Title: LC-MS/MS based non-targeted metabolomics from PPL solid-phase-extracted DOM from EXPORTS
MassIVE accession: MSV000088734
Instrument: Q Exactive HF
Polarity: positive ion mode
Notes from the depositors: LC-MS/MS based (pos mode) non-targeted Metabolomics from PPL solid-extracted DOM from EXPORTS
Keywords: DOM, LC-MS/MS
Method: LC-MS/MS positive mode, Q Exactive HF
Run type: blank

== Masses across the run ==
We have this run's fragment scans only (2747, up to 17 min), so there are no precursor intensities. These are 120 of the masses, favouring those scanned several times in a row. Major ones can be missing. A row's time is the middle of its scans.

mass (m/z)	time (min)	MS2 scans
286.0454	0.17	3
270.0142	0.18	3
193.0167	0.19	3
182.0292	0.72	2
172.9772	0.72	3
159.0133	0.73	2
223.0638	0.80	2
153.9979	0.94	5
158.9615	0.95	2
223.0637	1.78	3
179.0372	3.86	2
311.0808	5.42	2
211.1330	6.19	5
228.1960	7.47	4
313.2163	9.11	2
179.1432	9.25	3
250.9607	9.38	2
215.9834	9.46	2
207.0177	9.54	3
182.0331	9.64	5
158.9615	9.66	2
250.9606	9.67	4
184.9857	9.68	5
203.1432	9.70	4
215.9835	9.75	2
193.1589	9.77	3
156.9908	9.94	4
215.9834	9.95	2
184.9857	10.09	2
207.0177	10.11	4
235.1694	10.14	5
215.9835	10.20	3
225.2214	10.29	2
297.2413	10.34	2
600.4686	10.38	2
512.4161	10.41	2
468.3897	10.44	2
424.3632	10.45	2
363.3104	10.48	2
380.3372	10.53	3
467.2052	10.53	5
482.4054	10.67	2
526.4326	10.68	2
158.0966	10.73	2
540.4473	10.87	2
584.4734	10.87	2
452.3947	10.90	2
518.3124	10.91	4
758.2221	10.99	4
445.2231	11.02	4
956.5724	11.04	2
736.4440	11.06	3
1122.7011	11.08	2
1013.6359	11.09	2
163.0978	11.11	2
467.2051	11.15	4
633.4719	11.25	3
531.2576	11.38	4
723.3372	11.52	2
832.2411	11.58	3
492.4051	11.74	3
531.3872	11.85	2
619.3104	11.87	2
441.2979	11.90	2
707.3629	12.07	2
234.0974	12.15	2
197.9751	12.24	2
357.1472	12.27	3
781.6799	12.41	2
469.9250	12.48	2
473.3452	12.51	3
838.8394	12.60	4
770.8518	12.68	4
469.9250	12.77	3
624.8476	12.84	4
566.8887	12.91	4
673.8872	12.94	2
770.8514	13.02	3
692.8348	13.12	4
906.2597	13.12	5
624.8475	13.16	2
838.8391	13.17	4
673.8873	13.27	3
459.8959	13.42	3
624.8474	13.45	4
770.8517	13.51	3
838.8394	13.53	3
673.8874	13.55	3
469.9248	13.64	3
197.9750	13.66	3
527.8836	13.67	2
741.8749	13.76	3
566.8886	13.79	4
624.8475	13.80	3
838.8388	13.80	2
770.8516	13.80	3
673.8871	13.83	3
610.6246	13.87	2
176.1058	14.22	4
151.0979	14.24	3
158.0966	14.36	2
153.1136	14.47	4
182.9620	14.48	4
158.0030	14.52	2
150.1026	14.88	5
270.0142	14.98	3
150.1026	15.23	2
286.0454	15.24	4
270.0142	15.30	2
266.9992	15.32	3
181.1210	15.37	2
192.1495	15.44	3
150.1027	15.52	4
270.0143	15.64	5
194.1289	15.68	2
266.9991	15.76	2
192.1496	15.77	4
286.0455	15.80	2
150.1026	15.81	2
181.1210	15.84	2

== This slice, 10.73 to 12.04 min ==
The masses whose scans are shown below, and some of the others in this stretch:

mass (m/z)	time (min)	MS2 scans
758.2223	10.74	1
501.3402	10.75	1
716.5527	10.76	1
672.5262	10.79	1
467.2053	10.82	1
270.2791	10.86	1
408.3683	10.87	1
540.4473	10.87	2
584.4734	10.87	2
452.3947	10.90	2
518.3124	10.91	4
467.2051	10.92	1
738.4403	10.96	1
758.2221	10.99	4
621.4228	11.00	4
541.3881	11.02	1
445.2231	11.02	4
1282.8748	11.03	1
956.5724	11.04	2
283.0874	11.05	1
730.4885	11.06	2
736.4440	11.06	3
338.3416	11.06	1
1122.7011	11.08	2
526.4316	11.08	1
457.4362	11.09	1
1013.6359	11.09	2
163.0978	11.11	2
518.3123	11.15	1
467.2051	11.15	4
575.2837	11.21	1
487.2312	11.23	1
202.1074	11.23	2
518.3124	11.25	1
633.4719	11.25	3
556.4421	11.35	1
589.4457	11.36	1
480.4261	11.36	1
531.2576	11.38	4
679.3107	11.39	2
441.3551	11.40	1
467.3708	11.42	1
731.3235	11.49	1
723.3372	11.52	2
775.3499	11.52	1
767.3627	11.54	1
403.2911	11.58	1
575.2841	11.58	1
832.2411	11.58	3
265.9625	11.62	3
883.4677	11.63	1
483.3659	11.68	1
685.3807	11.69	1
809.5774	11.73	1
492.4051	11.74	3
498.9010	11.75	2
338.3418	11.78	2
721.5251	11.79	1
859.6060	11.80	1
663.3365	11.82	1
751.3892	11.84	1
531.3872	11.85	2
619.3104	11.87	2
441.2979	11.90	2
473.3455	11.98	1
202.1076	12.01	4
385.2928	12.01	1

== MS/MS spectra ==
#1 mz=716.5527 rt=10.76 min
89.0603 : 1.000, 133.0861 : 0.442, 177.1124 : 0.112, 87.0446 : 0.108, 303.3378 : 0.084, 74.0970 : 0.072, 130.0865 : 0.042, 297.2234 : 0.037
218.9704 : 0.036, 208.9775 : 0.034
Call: Ion C36H78NO12+, likely [M+NH4]+ of C36H74O12; structure open. (p = 0.73). Likely class: Organooxygen compounds.
Structure candidates for C36H74O12 [M+NH4]+, most likely first:
  CCCCCCCCCCCCCCOCCOCCOCCOCCOCCOCCOCCOCCOCCOCCOCCO 0.46
  not listed 0.54
Assigned peaks:
  87.0446 C4H7O2+
  89.0603 C4H9O2+
  133.0861 C6H13O3+
  177.1124 C8H17O4+

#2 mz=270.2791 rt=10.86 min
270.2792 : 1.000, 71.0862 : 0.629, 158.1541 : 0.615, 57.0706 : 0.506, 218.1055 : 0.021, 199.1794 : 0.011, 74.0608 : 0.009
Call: Ion C17H36NO+, likely [M+H]+ of C17H35NO; structure open. (p = 0.97).
Structure candidates for C17H35NO [M+H]+, most likely first:
  N,N-bis(2-ethylhexyl)formamide, CCCCC(CC)CN(C=O)CC(CC)CCCC 0.28
  N,N-dioctylformamide, CCCCCCCCN(C=O)CCCCCCCC 0.06
  N-octylnonanamide, CCCCCCCCNC(=O)CCCCCCCC 0.04
  not listed 0.62
Assigned peaks:
  57.0706 C4H9+
  71.0862 C5H11+
  158.1541 C9H20NO+
  270.2792 C17H36NO+ precursor

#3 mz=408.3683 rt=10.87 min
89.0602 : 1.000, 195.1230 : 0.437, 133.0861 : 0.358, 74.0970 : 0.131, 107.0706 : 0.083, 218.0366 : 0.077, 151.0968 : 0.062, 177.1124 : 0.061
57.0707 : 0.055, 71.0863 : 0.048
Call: [M+NH4]+ of C22H46O5; a weak lead is 2-[2-[2-(2-tetradecoxyethoxy)ethoxy]ethoxy]ethanol, CCCCCCCCCCCCCCOCCOCCOCCOCCO or something close to it. (p = 0.64). Likely class: Organooxygen compounds.
Assigned peaks:
  57.0707 C4H9+
  71.0863 C5H11+
  107.0706 C4H11O3+
  151.0968 C6H15O4+
  195.1230 C8H19O5+

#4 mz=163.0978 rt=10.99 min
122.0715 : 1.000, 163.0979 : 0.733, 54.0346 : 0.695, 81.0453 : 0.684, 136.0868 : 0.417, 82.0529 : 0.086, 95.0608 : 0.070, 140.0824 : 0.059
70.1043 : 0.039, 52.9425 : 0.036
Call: Ion formula C8H11N4+; adduct and structure open. (p = 1.00).
Assigned peaks:
  54.0346 C3H4N+
  81.0453 C4H5N2+ (loss of C4H6N2)
  95.0608 C5H7N2+ (loss of C3H4N2)
  122.0715 C6H8N3+ (loss of C2H3N)
  136.0868 C7H10N3+ (loss of HCN)
  163.0979 C8H11N4+ precursor

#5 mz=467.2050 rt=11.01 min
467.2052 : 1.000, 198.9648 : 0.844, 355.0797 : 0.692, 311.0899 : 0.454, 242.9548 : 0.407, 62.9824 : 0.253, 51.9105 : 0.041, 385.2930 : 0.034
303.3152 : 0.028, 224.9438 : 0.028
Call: Ranked ion formulas (unconfirmed): C20H36O10P+ 0.25. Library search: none.

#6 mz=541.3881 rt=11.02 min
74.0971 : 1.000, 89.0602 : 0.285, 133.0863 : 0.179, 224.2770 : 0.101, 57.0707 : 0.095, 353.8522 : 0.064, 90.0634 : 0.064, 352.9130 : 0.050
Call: Formula: undetermined. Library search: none.

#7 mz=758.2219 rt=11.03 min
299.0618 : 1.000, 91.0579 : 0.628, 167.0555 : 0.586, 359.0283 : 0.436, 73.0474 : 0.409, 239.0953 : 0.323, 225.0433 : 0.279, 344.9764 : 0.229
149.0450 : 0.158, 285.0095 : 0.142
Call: Likely siloxane background ion. (p = 0.95)

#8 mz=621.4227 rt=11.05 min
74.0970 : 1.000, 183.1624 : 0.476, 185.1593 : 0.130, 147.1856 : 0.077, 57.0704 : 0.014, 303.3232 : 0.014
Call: Ranked ion formulas (unconfirmed): C33H57N4O7+ 0.09. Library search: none.

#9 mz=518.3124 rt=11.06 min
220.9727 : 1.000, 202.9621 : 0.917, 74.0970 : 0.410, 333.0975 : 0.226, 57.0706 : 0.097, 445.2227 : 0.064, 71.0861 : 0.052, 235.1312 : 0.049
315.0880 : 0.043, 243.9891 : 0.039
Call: Formula: undetermined. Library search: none.

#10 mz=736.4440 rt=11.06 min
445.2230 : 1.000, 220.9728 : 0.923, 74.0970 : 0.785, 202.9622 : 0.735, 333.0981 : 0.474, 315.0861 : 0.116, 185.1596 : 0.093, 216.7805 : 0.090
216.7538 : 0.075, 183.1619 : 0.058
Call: Formula: undetermined. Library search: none.

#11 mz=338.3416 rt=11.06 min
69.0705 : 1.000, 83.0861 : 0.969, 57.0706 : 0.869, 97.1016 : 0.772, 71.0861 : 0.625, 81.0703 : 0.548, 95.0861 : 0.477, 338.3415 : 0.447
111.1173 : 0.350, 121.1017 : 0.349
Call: FA 22:1 amide, C22H43NO, [M+H]+ (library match). Class: fatty acid amide.
Assigned peaks:
  57.0706 C4H9+
  69.0705 C5H9+
  71.0861 C5H11+
  81.0703 C6H9+
  83.0861 C6H11+
  95.0861 C7H11+
  97.1016 C7H13+
  111.1173 C8H15+
  121.1017 C9H13+
  338.3415 C22H44NO+ precursor

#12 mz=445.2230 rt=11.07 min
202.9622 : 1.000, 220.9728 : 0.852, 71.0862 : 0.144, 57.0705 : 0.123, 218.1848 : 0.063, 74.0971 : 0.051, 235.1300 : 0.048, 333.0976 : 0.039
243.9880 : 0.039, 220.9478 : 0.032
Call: Docusate, CCCCC(CC)COC(=O)CC(C(=O)OCC(CC)CCCC)S(=O)(=O)O or a close isomer (C20H38O7S, [M+Na]+). (p = 0.95). Likely class: Fatty Acyls.
Structure candidates for C20H38O7S [M+Na]+, most likely first:
  Docusate, CCCCC(CC)COC(=O)CC(C(=O)OCC(CC)CCCC)S(=O)(=O)O 0.45
  not listed 0.55
Assigned peaks:
  57.0705 C4H9+
  71.0862 C5H11+
  202.9622 C4H4NaO6S+
  220.9728 C4H6NaO7S+

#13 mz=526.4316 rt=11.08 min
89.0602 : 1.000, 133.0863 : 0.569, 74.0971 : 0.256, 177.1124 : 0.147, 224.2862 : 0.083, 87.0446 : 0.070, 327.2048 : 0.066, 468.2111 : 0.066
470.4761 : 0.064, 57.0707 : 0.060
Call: Ion formula probably C27H60NO8+. (p = 0.62). Likely class: Organooxygen compounds.
Assigned peaks:
  57.0707 C4H9+
  87.0446 C4H7O2+

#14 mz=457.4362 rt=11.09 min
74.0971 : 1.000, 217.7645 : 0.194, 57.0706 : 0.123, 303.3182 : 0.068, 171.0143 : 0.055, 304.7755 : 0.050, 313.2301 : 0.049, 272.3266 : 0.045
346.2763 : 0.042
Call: Ranked ion formulas (unconfirmed): C27H57N2O3+ 0.18. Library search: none.

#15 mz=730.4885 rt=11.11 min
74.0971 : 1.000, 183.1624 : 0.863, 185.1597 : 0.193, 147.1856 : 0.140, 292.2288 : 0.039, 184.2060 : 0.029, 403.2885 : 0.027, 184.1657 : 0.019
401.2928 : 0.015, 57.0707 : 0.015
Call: Ranked ion formulas (unconfirmed): C42H68NO9+ 0.47. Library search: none.

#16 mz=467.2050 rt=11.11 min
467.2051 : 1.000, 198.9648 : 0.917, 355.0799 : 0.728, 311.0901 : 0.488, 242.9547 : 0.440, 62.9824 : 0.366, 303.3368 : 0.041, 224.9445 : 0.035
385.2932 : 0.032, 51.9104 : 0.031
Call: Ranked ion formulas (unconfirmed): C20H36O10P+ 0.25. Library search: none.

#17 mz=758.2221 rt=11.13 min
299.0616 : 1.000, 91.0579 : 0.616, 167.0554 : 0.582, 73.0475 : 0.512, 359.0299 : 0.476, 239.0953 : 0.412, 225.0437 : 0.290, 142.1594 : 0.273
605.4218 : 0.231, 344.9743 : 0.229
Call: Likely siloxane background ion. (p = 0.95)

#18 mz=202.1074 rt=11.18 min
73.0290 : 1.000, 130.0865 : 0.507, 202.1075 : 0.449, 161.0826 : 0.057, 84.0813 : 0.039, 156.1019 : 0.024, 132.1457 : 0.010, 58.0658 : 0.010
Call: Ion formula C9H16NO4+; adduct and structure open. (p = 0.99). Likely class: Carboxylic acids and derivatives.
Assigned peaks:
  73.0290 C3H5O2+
  130.0865 C6H12NO2+ (loss of C3H4O2)
  202.1075 C9H16NO4+ precursor

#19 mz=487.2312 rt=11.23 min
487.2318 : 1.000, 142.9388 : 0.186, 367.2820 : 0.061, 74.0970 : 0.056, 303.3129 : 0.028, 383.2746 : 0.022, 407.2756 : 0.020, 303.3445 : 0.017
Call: Mass differences fit SO3 to 407.2756. Formula: undetermined. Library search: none.

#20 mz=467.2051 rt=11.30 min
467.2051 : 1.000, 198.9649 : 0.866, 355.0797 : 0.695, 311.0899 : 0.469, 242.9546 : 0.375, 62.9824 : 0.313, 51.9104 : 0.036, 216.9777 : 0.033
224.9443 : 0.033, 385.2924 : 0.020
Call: Ranked ion formulas (unconfirmed): C20H36O10P+ 0.10. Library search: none.

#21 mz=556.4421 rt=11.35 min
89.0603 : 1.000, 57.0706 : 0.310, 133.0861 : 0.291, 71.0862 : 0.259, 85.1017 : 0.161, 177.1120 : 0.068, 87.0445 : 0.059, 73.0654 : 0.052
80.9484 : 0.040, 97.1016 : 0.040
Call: [M+NH4]+ of C28H58O9; probably Octaethylene glycol monododecyl ether, CCCCCCCCCCCCOCCOCCOCCOCCOCCOCCOCCOCCO or a near isomer. (p = 0.74). Likely class: Organooxygen compounds.
Assigned peaks:
  57.0706 C4H9+
  71.0862 C5H11+
  73.0654 C4H9O+
  85.1017 C6H13+
  87.0445 C4H7O2+
  89.0603 C4H9O2+
  97.1016 C7H13+
  133.0861 C6H13O3+
  177.1120 C8H17O4+

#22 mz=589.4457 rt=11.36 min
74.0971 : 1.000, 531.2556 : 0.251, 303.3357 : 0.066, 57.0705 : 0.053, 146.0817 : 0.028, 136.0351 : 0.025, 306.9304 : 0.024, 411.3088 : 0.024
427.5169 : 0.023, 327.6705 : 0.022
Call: Formula: undetermined. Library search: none.

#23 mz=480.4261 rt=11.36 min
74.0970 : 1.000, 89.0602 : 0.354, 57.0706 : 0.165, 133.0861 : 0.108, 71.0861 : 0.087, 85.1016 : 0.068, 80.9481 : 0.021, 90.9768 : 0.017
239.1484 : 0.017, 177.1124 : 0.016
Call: Ion formula C26H58NO6+; adduct and structure open. (p = 0.98). Likely class: Organooxygen compounds.
Assigned peaks:
  57.0706 C4H9+
  71.0861 C5H11+
  85.1016 C6H13+

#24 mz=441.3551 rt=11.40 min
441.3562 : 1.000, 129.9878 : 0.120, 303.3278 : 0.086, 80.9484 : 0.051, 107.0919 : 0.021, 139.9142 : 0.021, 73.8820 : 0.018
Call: Ion formula probably C24H50NaO5+. This ion alone may not settle the call.

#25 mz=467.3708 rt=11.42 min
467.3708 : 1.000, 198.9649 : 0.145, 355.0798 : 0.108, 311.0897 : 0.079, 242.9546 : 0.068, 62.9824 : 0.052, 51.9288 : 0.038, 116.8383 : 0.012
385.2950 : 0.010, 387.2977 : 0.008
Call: Ion formula C26H52NaO5+; adduct and structure open. This ion alone may not settle the call.

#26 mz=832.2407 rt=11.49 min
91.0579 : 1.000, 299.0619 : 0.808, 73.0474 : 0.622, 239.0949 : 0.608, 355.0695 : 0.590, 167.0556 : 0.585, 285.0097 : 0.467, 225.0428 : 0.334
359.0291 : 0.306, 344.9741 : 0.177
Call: Likely siloxane background ion. (p = 0.95)

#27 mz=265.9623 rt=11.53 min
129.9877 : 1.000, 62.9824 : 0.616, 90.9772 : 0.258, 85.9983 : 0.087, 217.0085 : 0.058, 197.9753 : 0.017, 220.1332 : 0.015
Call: Likely inorganic or metal-containing ion. (p = 0.80)

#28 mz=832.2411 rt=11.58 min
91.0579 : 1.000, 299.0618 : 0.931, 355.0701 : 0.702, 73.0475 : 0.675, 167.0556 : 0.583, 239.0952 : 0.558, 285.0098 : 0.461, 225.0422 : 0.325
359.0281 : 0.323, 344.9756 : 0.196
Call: Likely siloxane background ion. (p = 0.95)

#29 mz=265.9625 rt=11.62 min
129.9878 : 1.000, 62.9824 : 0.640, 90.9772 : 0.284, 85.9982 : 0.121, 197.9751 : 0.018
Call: Likely inorganic or metal-containing ion. (p = 0.80)

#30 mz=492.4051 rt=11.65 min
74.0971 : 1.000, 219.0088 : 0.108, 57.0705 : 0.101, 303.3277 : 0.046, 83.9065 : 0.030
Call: Ion formula probably C30H54NO4+. A better scan would help confirm this. (p = 0.72).
Assigned peaks:
  57.0705 C4H9+

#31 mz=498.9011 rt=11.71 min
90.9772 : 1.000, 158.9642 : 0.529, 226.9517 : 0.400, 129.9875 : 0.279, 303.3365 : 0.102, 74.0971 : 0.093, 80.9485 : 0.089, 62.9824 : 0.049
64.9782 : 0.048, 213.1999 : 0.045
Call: Likely salt cluster ion. (p = 0.96)

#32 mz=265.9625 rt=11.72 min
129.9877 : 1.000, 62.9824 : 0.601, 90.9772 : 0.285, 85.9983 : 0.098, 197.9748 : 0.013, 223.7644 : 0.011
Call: Likely inorganic or metal-containing ion. (p = 0.80)

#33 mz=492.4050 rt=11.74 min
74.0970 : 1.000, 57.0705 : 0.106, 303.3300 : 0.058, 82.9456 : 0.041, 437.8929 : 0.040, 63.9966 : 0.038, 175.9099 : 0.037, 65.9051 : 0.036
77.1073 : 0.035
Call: Ion formula probably C30H54NO4+. A better scan would help confirm this. (p = 0.72).
Assigned peaks:
  57.0705 C4H9+

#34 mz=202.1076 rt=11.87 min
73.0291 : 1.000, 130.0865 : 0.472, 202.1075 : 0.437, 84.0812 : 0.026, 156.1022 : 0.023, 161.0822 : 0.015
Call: Ion formula C9H16NO4+; adduct and structure open. (p = 0.99). Likely class: Carboxylic acids and derivatives.
Assigned peaks:
  73.0291 C3H5O2+
  130.0865 C6H12NO2+ (loss of C3H4O2)
  202.1075 C9H16NO4+ precursor

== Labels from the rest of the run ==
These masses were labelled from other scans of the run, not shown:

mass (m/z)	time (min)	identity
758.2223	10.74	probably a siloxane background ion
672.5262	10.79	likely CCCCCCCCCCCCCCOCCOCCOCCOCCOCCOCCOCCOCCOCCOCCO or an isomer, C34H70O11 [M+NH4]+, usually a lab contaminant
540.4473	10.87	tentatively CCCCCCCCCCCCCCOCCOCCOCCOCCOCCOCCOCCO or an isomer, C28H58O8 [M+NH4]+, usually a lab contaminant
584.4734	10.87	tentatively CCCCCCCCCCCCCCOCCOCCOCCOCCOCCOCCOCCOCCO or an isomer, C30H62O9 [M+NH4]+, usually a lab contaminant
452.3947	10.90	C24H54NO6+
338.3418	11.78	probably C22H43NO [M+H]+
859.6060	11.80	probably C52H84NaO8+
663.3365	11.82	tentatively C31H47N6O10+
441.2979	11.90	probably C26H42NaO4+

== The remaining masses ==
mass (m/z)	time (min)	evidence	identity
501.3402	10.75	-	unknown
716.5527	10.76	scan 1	probably C36H74O12 [M+NH4]+
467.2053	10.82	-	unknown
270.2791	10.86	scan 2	probably C17H35NO [M+H]+
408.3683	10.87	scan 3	tentatively 2-[2-[2-(2-tetradecoxyethoxy)ethoxy]ethoxy]ethanol or an isomer, C22H46O5 [M+NH4]+, usually a lab contaminant
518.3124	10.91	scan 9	unknown
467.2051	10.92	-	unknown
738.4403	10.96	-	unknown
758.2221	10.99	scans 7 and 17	probably a siloxane background ion
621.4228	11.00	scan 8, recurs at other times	unknown (perhaps background, or a peak's tail)
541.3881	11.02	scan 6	unknown
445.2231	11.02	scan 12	Docusate or an isomer, C20H38O7S [M+Na]+, usually a lab contaminant
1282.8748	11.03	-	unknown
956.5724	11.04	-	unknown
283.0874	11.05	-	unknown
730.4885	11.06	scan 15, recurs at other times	unknown (perhaps background, or a peak's tail)
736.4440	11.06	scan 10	unknown
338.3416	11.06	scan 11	putatively FA 22:1 amide, C22H43NO [M+H]+, usually a lab contaminant
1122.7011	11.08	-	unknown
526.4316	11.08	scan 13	tentatively C27H60NO8+, in a PEG-type series, so probably a contaminant
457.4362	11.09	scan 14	unknown
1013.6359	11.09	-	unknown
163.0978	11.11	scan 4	C8H11N4+
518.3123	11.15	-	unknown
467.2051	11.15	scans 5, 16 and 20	unknown
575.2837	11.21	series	likely an ethoxylated polymer, in a series 44.026 Da apart in neutral mass
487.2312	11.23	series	likely an ethoxylated polymer, in a series 44.026 Da apart in neutral mass
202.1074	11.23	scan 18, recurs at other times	C9H16NO4+ (perhaps background, or a peak's tail)
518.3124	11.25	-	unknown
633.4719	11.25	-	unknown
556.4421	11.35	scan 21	likely Octaethylene glycol monododecyl ether or an isomer, C28H58O9 [M+NH4]+, usually a lab contaminant
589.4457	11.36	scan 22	unknown
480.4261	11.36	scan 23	C26H58NO6+
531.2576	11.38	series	likely an ethoxylated polymer, in a series 44.026 Da apart in neutral mass
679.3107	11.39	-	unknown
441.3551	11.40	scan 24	tentatively C24H50NaO5+
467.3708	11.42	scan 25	probably C26H52NaO5+
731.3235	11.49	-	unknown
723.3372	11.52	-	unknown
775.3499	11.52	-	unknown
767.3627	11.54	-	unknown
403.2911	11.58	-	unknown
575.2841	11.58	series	likely an ethoxylated polymer, in a series 44.026 Da apart in neutral mass
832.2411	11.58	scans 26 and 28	probably a siloxane background ion
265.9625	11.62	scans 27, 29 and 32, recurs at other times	probably an inorganic or metal-containing ion (perhaps background, or a peak's tail)
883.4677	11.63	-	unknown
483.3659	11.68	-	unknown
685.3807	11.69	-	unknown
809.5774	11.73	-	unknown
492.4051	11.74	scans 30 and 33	tentatively C30H54NO4+
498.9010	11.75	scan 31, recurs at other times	probably a salt cluster ion (perhaps background, or a peak's tail)
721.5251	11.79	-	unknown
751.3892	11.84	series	likely an ethoxylated polymer, in a series 44.026 Da apart in neutral mass
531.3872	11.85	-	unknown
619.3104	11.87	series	likely an ethoxylated polymer, in a series 44.026 Da apart in neutral mass
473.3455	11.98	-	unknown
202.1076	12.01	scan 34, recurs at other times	C9H16NO4+ (perhaps background, or a peak's tail)
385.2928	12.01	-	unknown